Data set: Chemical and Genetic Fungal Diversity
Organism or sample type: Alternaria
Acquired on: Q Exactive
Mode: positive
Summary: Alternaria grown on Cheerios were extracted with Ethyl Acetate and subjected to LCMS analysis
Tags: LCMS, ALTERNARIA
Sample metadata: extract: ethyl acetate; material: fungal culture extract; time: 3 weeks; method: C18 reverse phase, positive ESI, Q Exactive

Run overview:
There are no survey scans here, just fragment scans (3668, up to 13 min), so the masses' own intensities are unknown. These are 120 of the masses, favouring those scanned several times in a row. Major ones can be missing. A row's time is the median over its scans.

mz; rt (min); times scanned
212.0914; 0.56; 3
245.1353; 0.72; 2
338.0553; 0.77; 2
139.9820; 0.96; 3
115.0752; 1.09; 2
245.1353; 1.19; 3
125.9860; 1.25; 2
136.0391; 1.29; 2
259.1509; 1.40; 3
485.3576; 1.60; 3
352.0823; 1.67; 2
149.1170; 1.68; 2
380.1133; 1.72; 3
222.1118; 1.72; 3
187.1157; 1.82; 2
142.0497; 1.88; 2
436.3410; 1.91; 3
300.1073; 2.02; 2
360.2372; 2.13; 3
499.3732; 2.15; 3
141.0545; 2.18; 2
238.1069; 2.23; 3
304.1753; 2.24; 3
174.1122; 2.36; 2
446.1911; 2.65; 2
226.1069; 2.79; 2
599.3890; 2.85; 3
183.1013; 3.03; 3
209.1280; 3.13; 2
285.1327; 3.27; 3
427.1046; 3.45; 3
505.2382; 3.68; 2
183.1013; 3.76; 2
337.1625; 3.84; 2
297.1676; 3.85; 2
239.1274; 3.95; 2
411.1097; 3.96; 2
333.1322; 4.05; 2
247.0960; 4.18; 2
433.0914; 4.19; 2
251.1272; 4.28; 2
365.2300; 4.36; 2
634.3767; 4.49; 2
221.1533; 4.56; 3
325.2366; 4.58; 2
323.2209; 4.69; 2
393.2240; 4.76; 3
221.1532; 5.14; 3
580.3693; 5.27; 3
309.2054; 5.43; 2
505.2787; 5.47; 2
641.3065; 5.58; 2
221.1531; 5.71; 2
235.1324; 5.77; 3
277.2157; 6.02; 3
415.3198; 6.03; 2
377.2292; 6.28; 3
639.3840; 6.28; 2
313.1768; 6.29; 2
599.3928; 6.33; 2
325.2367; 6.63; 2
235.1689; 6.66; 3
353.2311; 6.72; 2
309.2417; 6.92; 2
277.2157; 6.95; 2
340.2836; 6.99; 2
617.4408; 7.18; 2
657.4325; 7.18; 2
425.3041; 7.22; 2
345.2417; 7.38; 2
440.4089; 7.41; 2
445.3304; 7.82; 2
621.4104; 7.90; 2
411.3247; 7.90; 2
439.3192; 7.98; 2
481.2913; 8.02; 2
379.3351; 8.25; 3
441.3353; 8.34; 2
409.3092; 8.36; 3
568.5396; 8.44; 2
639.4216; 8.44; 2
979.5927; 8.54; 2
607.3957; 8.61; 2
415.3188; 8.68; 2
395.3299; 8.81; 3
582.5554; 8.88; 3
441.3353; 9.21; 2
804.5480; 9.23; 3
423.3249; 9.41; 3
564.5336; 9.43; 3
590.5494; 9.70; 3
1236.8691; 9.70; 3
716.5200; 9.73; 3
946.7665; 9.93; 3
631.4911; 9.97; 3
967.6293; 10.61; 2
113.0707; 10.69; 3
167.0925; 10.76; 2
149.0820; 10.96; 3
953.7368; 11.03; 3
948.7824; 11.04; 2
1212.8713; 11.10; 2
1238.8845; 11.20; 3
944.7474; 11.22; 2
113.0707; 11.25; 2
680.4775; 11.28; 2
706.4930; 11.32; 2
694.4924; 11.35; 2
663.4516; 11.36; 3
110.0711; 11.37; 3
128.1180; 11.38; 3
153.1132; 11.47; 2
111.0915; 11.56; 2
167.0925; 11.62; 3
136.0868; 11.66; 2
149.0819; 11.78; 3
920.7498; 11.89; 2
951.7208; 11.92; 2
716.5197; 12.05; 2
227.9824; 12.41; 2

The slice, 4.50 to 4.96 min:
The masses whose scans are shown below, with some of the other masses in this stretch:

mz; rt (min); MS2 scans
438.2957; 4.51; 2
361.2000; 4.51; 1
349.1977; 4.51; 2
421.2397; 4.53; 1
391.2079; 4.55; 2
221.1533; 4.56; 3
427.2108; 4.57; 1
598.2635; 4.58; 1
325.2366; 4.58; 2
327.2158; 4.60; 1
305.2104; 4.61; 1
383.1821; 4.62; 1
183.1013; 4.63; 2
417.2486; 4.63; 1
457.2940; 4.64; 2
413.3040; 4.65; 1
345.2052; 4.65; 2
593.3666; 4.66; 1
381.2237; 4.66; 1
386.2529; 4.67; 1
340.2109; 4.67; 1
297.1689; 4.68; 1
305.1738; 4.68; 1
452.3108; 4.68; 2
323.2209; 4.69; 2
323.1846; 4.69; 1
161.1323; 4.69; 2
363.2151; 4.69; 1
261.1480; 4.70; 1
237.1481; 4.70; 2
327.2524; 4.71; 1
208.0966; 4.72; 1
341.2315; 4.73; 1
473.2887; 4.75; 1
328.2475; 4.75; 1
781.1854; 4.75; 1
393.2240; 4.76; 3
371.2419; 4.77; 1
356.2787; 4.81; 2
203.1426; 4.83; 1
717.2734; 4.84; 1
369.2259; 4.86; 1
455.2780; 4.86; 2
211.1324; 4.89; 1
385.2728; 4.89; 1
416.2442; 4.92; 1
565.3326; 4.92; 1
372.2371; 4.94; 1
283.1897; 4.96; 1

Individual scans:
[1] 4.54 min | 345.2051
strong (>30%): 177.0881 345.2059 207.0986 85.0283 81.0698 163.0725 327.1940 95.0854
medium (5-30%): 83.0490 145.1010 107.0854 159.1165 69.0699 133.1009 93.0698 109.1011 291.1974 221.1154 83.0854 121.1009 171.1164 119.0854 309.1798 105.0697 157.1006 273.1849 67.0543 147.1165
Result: Composition C21H29O4+; not identified further. Estimated probability 1.00.
Peak assignments: 345.2059 C21H29O4+ precursor; 327.1940 C21H27O3+ (loss of H2O); 273.1849 C18H25O2+ (loss of C3H4O2); 171.1164 C13H15+; 159.1165 C12H15+; 157.1006 C12H13+; 147.1165 C11H15+; 145.1010 C11H13+; 133.1009 C10H13+; 119.0854 C9H11+; 109.1011 C8H13+; 107.0854 C8H11+; 105.0697 C8H9+; 95.0854 C7H11+; 93.0698 C7H9+; 85.0283 C4H5O2+; 83.0854 C6H11+; 83.0490 C5H7O+; 81.0698 C6H9+; 69.0699 C5H9+; 67.0543 C5H7+

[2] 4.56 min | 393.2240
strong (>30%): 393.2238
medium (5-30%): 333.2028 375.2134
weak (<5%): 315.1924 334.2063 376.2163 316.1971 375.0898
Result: Ion C20H34NaO6+, likely [M+Na]+ of C20H34O6; structure open. Estimated probability 0.97.
Peak assignments: 393.2238 C20H34NaO6+ precursor; 375.2134 C20H32NaO5+ (loss of H2O); 333.2028 C18H30NaO4+ (loss of C2H4O2); 315.1924 C18H28NaO3+ (loss of C2H6O3)

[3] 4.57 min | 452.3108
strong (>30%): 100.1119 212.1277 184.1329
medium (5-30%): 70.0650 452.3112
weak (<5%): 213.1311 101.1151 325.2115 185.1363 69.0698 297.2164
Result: Ion C24H42N3O5+, likely [M+H]+ of C24H41N3O5; structure open. Estimated probability 0.81. Class: Peptidomimetics.
Peak assignments: 452.3112 C24H42N3O5+ precursor; 212.1277 C11H18NO3+; 184.1329 C10H18NO2+; 100.1119 C6H14N+; 70.0650 C4H8N+

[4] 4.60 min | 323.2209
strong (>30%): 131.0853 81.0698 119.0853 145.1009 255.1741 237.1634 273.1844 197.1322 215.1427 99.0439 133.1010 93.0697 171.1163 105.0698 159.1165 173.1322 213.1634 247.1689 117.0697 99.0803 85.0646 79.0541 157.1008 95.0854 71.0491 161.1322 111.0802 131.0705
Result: Ion C19H31O4+, likely [M+H]+ of C19H30O4; structure open. Estimated probability 0.77.
Possible structures for C19H30O4 [M+H]+ (probability): 12% methyl 12-cyclohexyl-5,12-dihydroxydodeca-6,8,10-trienoate, COC(=O)CCCC(O)C=CC=CC=CC(O)C1CCCCC1; 88% something else
Peak assignments: 273.1844 C18H25O2+; 255.1741 C18H23O+; 247.1689 C16H23O2+ (loss of C3H8O2); 237.1634 C18H21+; 213.1634 C16H21+; 173.1322 C13H17+; 171.1163 C13H15+; 161.1322 C12H17+; 159.1165 C12H15+; 157.1008 C12H13+; 145.1009 C11H13+; 133.1010 C10H13+; 131.0853 C10H11+; 131.0705 C6H11O3+; 119.0853 C9H11+; 117.0697 C9H9+; 111.0802 C7H11O+; 105.0698 C8H9+; 99.0803 C6H11O+; 99.0439 C5H7O2+; 95.0854 C7H11+; 93.0697 C7H9+; 85.0646 C5H9O+; 81.0698 C6H9+; 79.0541 C6H7+; 71.0491 C4H7O+

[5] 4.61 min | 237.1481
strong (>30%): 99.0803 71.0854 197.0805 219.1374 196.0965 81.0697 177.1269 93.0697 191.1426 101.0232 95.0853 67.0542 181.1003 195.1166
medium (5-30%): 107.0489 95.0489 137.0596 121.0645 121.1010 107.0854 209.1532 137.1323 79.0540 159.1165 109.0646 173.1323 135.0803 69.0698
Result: Composition C14H21O3+; not identified further. Estimated probability 1.00.
Peak assignments: 219.1374 C14H19O2+ (loss of H2O); 209.1532 C13H21O2+ (loss of CO); 191.1426 C13H19O+ (loss of CH2O2); 177.1269 C12H17O+ (loss of C2H4O2); 173.1323 C13H17+ (loss of CH2O2 + H2O); 159.1165 C12H15+ (loss of C2H6O3); 137.1323 C10H17+; 137.0596 C8H9O2+; 135.0803 C9H11O+; 121.0645 C8H9O+; 109.0646 C7H9O+; 107.0854 C8H11+; 107.0489 C7H7O+; 101.0232 C4H5O3+; 99.0803 C6H11O+; 95.0853 C7H11+; 95.0489 C6H7O+; 93.0697 C7H9+; 81.0697 C6H9+; 79.0540 C6H7+; 71.0854 C5H11+; 69.0698 C5H9+; 67.0542 C5H7+

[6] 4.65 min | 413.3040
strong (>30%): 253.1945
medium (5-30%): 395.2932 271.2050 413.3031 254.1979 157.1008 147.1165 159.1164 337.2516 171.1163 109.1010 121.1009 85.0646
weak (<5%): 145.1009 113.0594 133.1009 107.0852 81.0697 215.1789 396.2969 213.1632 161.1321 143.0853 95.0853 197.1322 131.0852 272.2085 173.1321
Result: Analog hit: diosgenin | CC1CCC2(OC1)OC1CC3C4CC=C5CC(O)CCC5(C)C4CCC3(C)C1C2C | [M+H-H2O]+ | delta +15.9949 | +O. That gives C27H41O3+. The link is tentative.
Peak assignments: 413.3031 C27H41O3+ precursor; 395.2932 C27H39O2+ (loss of H2O); 271.2050 C19H27O+; 253.1945 C19H25+; 215.1789 C16H23+; 213.1632 C16H21+; 173.1321 C13H17+; 171.1163 C13H15+; 161.1321 C12H17+; 159.1164 C12H15+; 157.1008 C12H13+; 147.1165 C11H15+; 145.1009 C11H13+; 143.0853 C11H11+; 133.1009 C10H13+; 131.0852 C10H11+; 109.1010 C8H13+; 107.0852 C8H11+; 95.0853 C7H11+; 81.0697 C6H9+

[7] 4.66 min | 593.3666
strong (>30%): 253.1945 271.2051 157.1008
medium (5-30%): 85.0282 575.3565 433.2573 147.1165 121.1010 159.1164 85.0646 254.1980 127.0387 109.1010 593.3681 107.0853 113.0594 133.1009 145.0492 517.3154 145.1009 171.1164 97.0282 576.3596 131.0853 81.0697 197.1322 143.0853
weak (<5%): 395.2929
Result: Composition C33H53O9+; not identified further. Estimated probability 1.00. Class: Steroids and steroid derivatives.
Peak assignments: 593.3681 C33H53O9+ precursor; 575.3565 C33H51O8+ (loss of H2O); 517.3154 C30H45O7+ (loss of C3H8O2); 433.2573 C25H37O6+; 395.2929 C27H39O2+; 271.2051 C19H27O+; 253.1945 C19H25+; 197.1322 C15H17+; 171.1164 C13H15+; 159.1164 C12H15+; 157.1008 C12H13+; 147.1165 C11H15+; 145.1009 C11H13+; 145.0492 C6H9O4+; 143.0853 C11H11+; 133.1009 C10H13+; 131.0853 C10H11+; 127.0387 C6H7O3+; 113.0594 C6H9O2+; 109.1010 C8H13+; 107.0853 C8H11+; 97.0282 C5H5O2+; 85.0646 C5H9O+; 85.0282 C4H5O2+; 81.0697 C6H9+

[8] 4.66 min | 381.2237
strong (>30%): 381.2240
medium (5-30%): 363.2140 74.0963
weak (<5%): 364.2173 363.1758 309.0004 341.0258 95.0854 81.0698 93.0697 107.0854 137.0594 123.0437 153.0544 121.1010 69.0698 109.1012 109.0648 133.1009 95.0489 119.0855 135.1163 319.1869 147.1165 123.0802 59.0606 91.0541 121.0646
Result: Ion formula probably C19H34NaO6+. Another ion of the same compound would help confirm this. Estimated probability 0.81.
Peak assignments: 381.2240 C19H34NaO6+ precursor; 363.2140 C19H32NaO5+ (loss of H2O); 319.1869 C17H28NaO4+ (loss of C2H6O2); 153.0544 C8H9O3+; 147.1165 C11H15+; 137.0594 C8H9O2+; 135.1163 C10H15+; 133.1009 C10H13+; 123.0802 C8H11O+; 123.0437 C7H7O2+; 121.0646 C8H9O+; 119.0855 C9H11+; 109.1012 C8H13+; 109.0648 C7H9O+; 107.0854 C8H11+; 95.0854 C7H11+; 95.0489 C6H7O+; 93.0697 C7H9+; 91.0541 C7H7+; 81.0698 C6H9+; 69.0698 C5H9+

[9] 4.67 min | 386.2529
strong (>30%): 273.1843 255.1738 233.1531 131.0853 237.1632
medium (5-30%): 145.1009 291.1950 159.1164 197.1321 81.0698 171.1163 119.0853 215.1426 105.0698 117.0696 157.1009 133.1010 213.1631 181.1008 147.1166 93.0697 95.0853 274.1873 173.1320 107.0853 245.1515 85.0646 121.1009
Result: Ion C20H36NO6+, likely [M+NH4]+ of C20H32O6; structure open. Estimated probability 0.98.
Peak assignments: 291.1950 C18H27O3+; 273.1843 C18H25O2+; 255.1738 C18H23O+; 237.1632 C18H21+; 197.1321 C15H17+; 181.1008 C14H13+; 173.1320 C13H17+; 171.1163 C13H15+; 159.1164 C12H15+; 157.1009 C12H13+; 147.1166 C11H15+; 145.1009 C11H13+; 133.1010 C10H13+; 131.0853 C10H11+; 119.0853 C9H11+; 117.0696 C9H9+; 107.0853 C8H11+; 105.0698 C8H9+; 95.0853 C7H11+; 93.0697 C7H9+; 85.0646 C5H9O+; 81.0698 C6H9+

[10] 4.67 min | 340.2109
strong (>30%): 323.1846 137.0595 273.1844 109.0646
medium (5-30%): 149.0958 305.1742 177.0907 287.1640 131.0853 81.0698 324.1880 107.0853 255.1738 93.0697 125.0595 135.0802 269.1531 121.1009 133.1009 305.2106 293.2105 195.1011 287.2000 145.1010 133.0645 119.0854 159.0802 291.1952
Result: Ion C18H30NO5+, likely [M+NH4]+ of C18H26O5; structure open. Estimated probability 0.93.
Peak assignments: 323.1846 C18H27O5+ (loss of NH3); 305.1742 C18H25O4+ (loss of H2O + NH3); 287.1640 C18H23O3+ (loss of 2 H2O + NH3); 269.1531 C18H21O2+; 195.1011 C11H15O3+; 177.0907 C11H13O2+; 159.0802 C11H11O+; 149.0958 C10H13O+; 145.1010 C11H13+; 137.0595 C8H9O2+; 135.0802 C9H11O+; 133.1009 C10H13+; 133.0645 C9H9O+; 131.0853 C10H11+; 125.0595 C7H9O2+; 119.0854 C9H11+; 109.0646 C7H9O+; 107.0853 C8H11+; 93.0697 C7H9+; 81.0698 C6H9+

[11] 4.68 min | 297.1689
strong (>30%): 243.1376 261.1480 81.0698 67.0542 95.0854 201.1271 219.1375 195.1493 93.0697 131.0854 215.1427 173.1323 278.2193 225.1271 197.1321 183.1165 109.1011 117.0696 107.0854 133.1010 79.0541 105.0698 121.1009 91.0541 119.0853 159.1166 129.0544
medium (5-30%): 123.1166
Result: Composition C16H25O5+; not identified further. Estimated probability 0.93.
Peak assignments: 261.1480 C16H21O3+ (loss of 2 H2O); 243.1376 C16H19O2+ (loss of 3 H2O); 225.1271 C16H17O+; 219.1375 C14H19O2+ (loss of C2H6O3); 215.1427 C15H19O+; 201.1271 C14H17O+; 197.1321 C15H17+; 183.1165 C14H15+; 173.1323 C13H17+; 159.1166 C12H15+; 133.1010 C10H13+; 131.0854 C10H11+; 129.0544 C6H9O3+; 123.1166 C9H15+; 119.0853 C9H11+; 117.0696 C9H9+; 109.1011 C8H13+; 107.0854 C8H11+; 105.0698 C8H9+; 95.0854 C7H11+; 93.0697 C7H9+; 91.0541 C7H7+; 81.0698 C6H9+; 79.0541 C6H7+; 67.0542 C5H7+

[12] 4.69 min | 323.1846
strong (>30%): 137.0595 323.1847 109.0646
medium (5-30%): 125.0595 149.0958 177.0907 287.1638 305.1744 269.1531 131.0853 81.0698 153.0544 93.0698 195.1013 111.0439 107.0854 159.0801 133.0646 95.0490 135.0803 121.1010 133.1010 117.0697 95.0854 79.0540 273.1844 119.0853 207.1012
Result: Appears at about the same time as scan 10, and together they fit one molecule, C18H26O5, as [M+NH4]+ there and [M+H]+ here. The ion is then C18H27O5+.
Peak assignments: 323.1847 C18H27O5+ precursor; 305.1744 C18H25O4+ (loss of H2O); 287.1638 C18H23O3+ (loss of 2 H2O); 269.1531 C18H21O2+ (loss of 3 H2O); 207.1012 C12H15O3+; 195.1013 C11H15O3+; 177.0907 C11H13O2+; 159.0801 C11H11O+; 153.0544 C8H9O3+; 149.0958 C10H13O+; 137.0595 C8H9O2+; 135.0803 C9H11O+; 133.1010 C10H13+; 133.0646 C9H9O+; 131.0853 C10H11+; 125.0595 C7H9O2+; 119.0853 C9H11+; 117.0697 C9H9+; 111.0439 C6H7O2+; 109.0646 C7H9O+; 107.0854 C8H11+; 95.0854 C7H11+; 95.0490 C6H7O+; 93.0698 C7H9+; 81.0698 C6H9+; 79.0540 C6H7+

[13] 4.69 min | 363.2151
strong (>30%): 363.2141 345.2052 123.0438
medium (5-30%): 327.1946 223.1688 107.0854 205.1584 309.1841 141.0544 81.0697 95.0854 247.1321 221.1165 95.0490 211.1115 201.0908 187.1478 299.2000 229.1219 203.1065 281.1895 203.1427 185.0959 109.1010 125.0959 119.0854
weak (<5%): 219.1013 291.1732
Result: Composition C21H31O5+; not identified further. Estimated probability 1.00. Class: Prenol lipids.
Peak assignments: 363.2141 C21H31O5+ precursor; 345.2052 C21H29O4+ (loss of H2O); 327.1946 C21H27O3+ (loss of 2 H2O); 309.1841 C21H25O2+ (loss of 3 H2O); 299.2000 C20H27O2+ (loss of CH2O2 + H2O); 291.1732 C21H23O+; 281.1895 C20H25O+; 247.1321 C15H19O3+; 229.1219 C15H17O2+; 223.1688 C14H23O2+; 221.1165 C13H17O3+; 219.1013 C13H15O3+; 205.1584 C14H21O+; 203.1427 C14H19O+; 203.1065 C13H15O2+; 201.0908 C13H13O2+; 187.1478 C14H19+; 185.0959 C13H13O+; 141.0544 C7H9O3+; 125.0959 C8H13O+; 123.0438 C7H7O2+; 119.0854 C9H11+; 109.1010 C8H13+; 107.0854 C8H11+; 95.0854 C7H11+; 95.0490 C6H7O+; 81.0697 C6H9+

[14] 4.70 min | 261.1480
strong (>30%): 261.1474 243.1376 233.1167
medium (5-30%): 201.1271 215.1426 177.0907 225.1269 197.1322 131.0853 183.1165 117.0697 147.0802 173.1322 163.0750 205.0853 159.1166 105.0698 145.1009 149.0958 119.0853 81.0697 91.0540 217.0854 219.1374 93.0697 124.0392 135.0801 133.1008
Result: Composition C16H21O3+; not identified further. Estimated probability 0.99.
Peak assignments: 261.1474 C16H21O3+ precursor; 243.1376 C16H19O2+ (loss of H2O); 233.1167 C14H17O3+ (loss of C2H4); 225.1269 C16H17O+ (loss of 2 H2O); 219.1374 C14H19O2+ (loss of C2H2O); 217.0854 C13H13O3+ (loss of C3H8); 215.1426 C15H19O+ (loss of CH2O2); 205.0853 C12H13O3+ (loss of C4H8); 201.1271 C14H17O+ (loss of C2H4O2); 197.1322 C15H17+ (loss of CH2O2 + H2O); 183.1165 C14H15+ (loss of C2H6O3); 177.0907 C11H13O2+ (loss of C5H8O); 173.1322 C13H17+ (loss of C3H4O3); 163.0750 C10H11O2+ (loss of C6H10O); 159.1166 C12H15+; 149.0958 C10H13O+; 147.0802 C10H11O+; 145.1009 C11H13+; 135.0801 C9H11O+; 133.1008 C10H13+; 131.0853 C10H11+; 119.0853 C9H11+; 117.0697 C9H9+; 105.0698 C8H9+; 93.0697 C7H9+; 91.0540 C7H7+; 81.0697 C6H9+

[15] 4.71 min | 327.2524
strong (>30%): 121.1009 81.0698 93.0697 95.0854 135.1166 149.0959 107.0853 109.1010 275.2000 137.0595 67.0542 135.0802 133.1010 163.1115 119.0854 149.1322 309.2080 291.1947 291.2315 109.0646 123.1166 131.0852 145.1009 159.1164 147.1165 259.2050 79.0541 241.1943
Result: Ion C19H35O4+, likely [M+H]+ of C19H34O4; structure open. Estimated probability 0.92.
Peak assignments: 291.2315 C19H31O2+ (loss of 2 H2O); 275.2000 C18H27O2+; 259.2050 C18H27O+; 241.1943 C18H25+; 163.1115 C11H15O+; 159.1164 C12H15+; 149.1322 C11H17+; 149.0959 C10H13O+; 147.1165 C11H15+; 145.1009 C11H13+; 137.0595 C8H9O2+; 135.1166 C10H15+; 135.0802 C9H11O+; 133.1010 C10H13+; 131.0852 C10H11+; 123.1166 C9H15+; 119.0854 C9H11+; 109.1010 C8H13+; 109.0646 C7H9O+; 107.0853 C8H11+; 95.0854 C7H11+; 93.0697 C7H9+; 81.0698 C6H9+; 79.0541 C6H7+; 67.0542 C5H7+

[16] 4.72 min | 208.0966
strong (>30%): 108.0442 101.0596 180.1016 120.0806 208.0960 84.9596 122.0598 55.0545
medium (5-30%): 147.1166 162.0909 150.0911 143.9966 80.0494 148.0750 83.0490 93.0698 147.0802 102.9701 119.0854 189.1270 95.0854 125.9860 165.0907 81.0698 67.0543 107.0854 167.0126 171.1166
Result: Composition C11H14NO3+; not identified further. Estimated probability 0.99.
Possible structures (probability): 6% 5-[2-formyl-5-(hydroxymethyl)pyrrol-1-yl]pentanoic acid, O=Cc1ccc(CO)n1CCCCC(=O)O as [M+H-H2O]+ (in silico); 6% CC(C)C1C(=O)OCc2ccc(C=O)n21 as [M+H]+; 3% CC(CC(=O)O)Cn1c(C=O)ccc1CO as [M+H-H2O]+ (in silico); 85% something else
Peak assignments: 208.0960 C11H14NO3+ precursor; 180.1016 C10H14NO2+ (loss of CO); 165.0907 C10H13O2+ (loss of HNCO); 162.0909 C10H12NO+ (loss of CH2O2); 150.0911 C9H12NO+ (loss of C2H2O2); 148.0750 C9H10NO+ (loss of C2H4O2); 147.0802 C10H11O+ (loss of CH3NO2); 122.0598 C7H8NO+ (loss of C4H6O2); 120.0806 C8H10N+ (loss of C3H4O3); 119.0854 C9H11+ (loss of C2H3NO3); 108.0442 C6H6NO+; 107.0854 C8H11+; 101.0596 C5H9O2+; 95.0854 C7H11+; 93.0698 C7H9+; 83.0490 C5H7O+; 81.0698 C6H9+; 80.0494 C5H6N+; 67.0543 C5H7+; 55.0545 C4H7+

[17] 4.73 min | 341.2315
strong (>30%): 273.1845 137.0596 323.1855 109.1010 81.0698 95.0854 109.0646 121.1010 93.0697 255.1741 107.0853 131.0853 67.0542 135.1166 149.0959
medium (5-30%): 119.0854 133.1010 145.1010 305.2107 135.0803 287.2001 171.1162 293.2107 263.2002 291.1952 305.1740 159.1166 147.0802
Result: Ion C19H33O5+, likely [M+H]+ of C19H32O5; structure open. Estimated probability 0.94.
Peak assignments: 305.2107 C19H29O3+ (loss of 2 H2O); 293.2107 C18H29O3+ (loss of CH4O2); 291.1952 C18H27O3+; 287.2001 C19H27O2+ (loss of 3 H2O); 273.1845 C18H25O2+; 263.2002 C17H27O2+ (loss of C2H6O3); 255.1741 C18H23O+; 171.1162 C13H15+; 159.1166 C12H15+; 149.0959 C10H13O+; 147.0802 C10H11O+; 145.1010 C11H13+; 137.0596 C8H9O2+; 135.1166 C10H15+; 135.0803 C9H11O+; 133.1010 C10H13+; 131.0853 C10H11+; 119.0854 C9H11+; 109.1010 C8H13+; 109.0646 C7H9O+; 107.0853 C8H11+; 95.0854 C7H11+; 93.0697 C7H9+; 81.0698 C6H9+; 67.0542 C5H7+

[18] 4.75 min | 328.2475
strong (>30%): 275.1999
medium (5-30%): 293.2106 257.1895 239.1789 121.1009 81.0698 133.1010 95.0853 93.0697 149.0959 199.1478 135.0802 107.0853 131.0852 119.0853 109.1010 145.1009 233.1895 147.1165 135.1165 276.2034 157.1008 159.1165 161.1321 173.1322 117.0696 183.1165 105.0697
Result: Composition C18H34NO4+; not identified further. Estimated probability 1.00.
Peak assignments: 293.2106 C18H29O3+ (loss of H2O + NH3); 275.1999 C18H27O2+ (loss of 2 H2O + NH3); 257.1895 C18H25O+; 239.1789 C18H23+; 233.1895 C16H25O+; 199.1478 C15H19+; 173.1322 C13H17+; 161.1321 C12H17+; 159.1165 C12H15+; 157.1008 C12H13+; 149.0959 C10H13O+; 147.1165 C11H15+; 145.1009 C11H13+; 135.1165 C10H15+; 135.0802 C9H11O+; 133.1010 C10H13+; 131.0852 C10H11+; 119.0853 C9H11+; 117.0696 C9H9+; 109.1010 C8H13+; 107.0853 C8H11+; 105.0697 C8H9+; 95.0853 C7H11+; 93.0697 C7H9+; 81.0698 C6H9+

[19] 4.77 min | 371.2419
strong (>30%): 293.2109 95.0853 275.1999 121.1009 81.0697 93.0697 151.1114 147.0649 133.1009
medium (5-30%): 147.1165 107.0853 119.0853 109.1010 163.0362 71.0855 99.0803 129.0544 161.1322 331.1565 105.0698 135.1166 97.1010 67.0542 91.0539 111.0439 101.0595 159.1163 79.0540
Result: This mass peaks at the same time as that of scan 2, and together they fit one molecule, C20H34O6, as [M+Na]+ there and [M+H]+ here. So this ion is probably C20H35O6+.
Peak assignments: 293.2109 C18H29O3+ (loss of C2H6O3); 275.1999 C18H27O2+; 161.1322 C12H17+; 159.1163 C12H15+; 151.1114 C10H15O+; 147.1165 C11H15+; 147.0649 C6H11O4+; 135.1166 C10H15+; 133.1009 C10H13+; 129.0544 C6H9O3+; 119.0853 C9H11+; 111.0439 C6H7O2+; 109.1010 C8H13+; 107.0853 C8H11+; 105.0698 C8H9+; 101.0595 C5H9O2+; 99.0803 C6H11O+; 97.1010 C7H13+; 95.0853 C7H11+; 93.0697 C7H9+; 91.0539 C7H7+; 81.0697 C6H9+; 79.0540 C6H7+; 71.0855 C5H11+; 67.0542 C5H7+

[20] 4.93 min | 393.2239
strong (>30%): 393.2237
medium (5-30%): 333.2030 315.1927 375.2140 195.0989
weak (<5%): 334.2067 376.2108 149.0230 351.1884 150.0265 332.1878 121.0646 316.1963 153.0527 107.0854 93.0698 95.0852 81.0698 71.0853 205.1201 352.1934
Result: Ion C20H34NaO6+, likely [M+Na]+ of C20H34O6; structure open. Estimated probability 0.98.
Peak assignments: 393.2237 C20H34NaO6+ precursor; 375.2140 C20H32NaO5+ (loss of H2O); 333.2030 C18H30NaO4+ (loss of C2H4O2); 315.1927 C18H28NaO3+ (loss of C2H6O3); 195.0989 C9H16NaO3+; 149.0230 C8H5O3+

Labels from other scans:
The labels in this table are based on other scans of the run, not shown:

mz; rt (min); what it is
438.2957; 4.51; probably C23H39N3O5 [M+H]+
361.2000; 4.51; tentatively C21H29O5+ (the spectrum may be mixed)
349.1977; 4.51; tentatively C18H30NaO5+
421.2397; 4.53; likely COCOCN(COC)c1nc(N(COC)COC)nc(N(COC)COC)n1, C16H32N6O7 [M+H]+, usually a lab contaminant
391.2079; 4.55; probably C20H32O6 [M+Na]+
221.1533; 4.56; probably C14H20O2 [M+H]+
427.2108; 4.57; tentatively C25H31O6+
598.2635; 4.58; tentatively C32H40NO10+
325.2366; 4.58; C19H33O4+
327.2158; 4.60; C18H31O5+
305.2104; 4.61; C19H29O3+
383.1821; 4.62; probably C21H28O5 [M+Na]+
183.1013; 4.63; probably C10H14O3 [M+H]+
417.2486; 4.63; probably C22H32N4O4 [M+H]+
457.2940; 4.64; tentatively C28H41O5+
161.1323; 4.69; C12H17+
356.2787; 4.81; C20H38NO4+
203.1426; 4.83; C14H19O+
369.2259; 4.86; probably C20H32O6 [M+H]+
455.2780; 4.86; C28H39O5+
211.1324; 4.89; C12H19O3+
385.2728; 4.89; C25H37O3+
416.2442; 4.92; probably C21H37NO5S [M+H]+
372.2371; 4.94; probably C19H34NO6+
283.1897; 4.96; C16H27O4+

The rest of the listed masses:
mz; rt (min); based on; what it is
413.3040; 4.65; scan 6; C27H41O3+
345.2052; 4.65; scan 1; C21H29O4+
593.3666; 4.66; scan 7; C33H53O9+
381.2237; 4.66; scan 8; tentatively C19H34NaO6+
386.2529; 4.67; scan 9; probably C20H32O6 [M+NH4]+
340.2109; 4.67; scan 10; probably C18H26O5 [M+NH4]+
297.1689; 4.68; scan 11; C16H25O5+
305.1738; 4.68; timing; probably [M+H-H2O]+ of the molecule that gives 340.2109 (C18H26O5)
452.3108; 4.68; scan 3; probably C24H41N3O5 [M+H]+
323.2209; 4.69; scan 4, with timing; probably [M+H-H2O]+ of the molecule that gives 341.2315 (C19H32O5)
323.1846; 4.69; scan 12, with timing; probably [M+H]+ of the molecule that gives 340.2109 (C18H26O5)
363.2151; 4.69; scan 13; C21H31O5+
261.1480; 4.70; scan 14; C16H21O3+
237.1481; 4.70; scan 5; C14H21O3+
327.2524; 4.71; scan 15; probably C19H34O4 [M+H]+
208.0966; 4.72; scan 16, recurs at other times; C11H14NO3+ (perhaps background, or a peak's tail)
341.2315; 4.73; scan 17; probably C19H32O5 [M+H]+
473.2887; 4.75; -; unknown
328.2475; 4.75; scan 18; C18H34NO4+
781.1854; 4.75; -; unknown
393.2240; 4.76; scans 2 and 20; probably C20H34O6 [M+Na]+
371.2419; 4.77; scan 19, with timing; probably [M+H]+ of the molecule that gives 393.2240 (C20H34O6)
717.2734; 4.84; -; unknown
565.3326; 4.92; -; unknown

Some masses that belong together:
- At 4.67 min, 3 masses probably come from one molecule, C18H26O5: 340.2109 [M+NH4]+, 323.1846 [M+H]+ and 305.1738 [M+H-H2O]+.
- At 4.73 min, 2 masses probably come from one molecule, C19H32O5: 341.2315 [M+H]+ and 323.2209 [M+H-H2O]+.
- At 4.76 min, 2 masses probably come from one molecule, C20H34O6: 393.2240 [M+Na]+ and 371.2419 [M+H]+.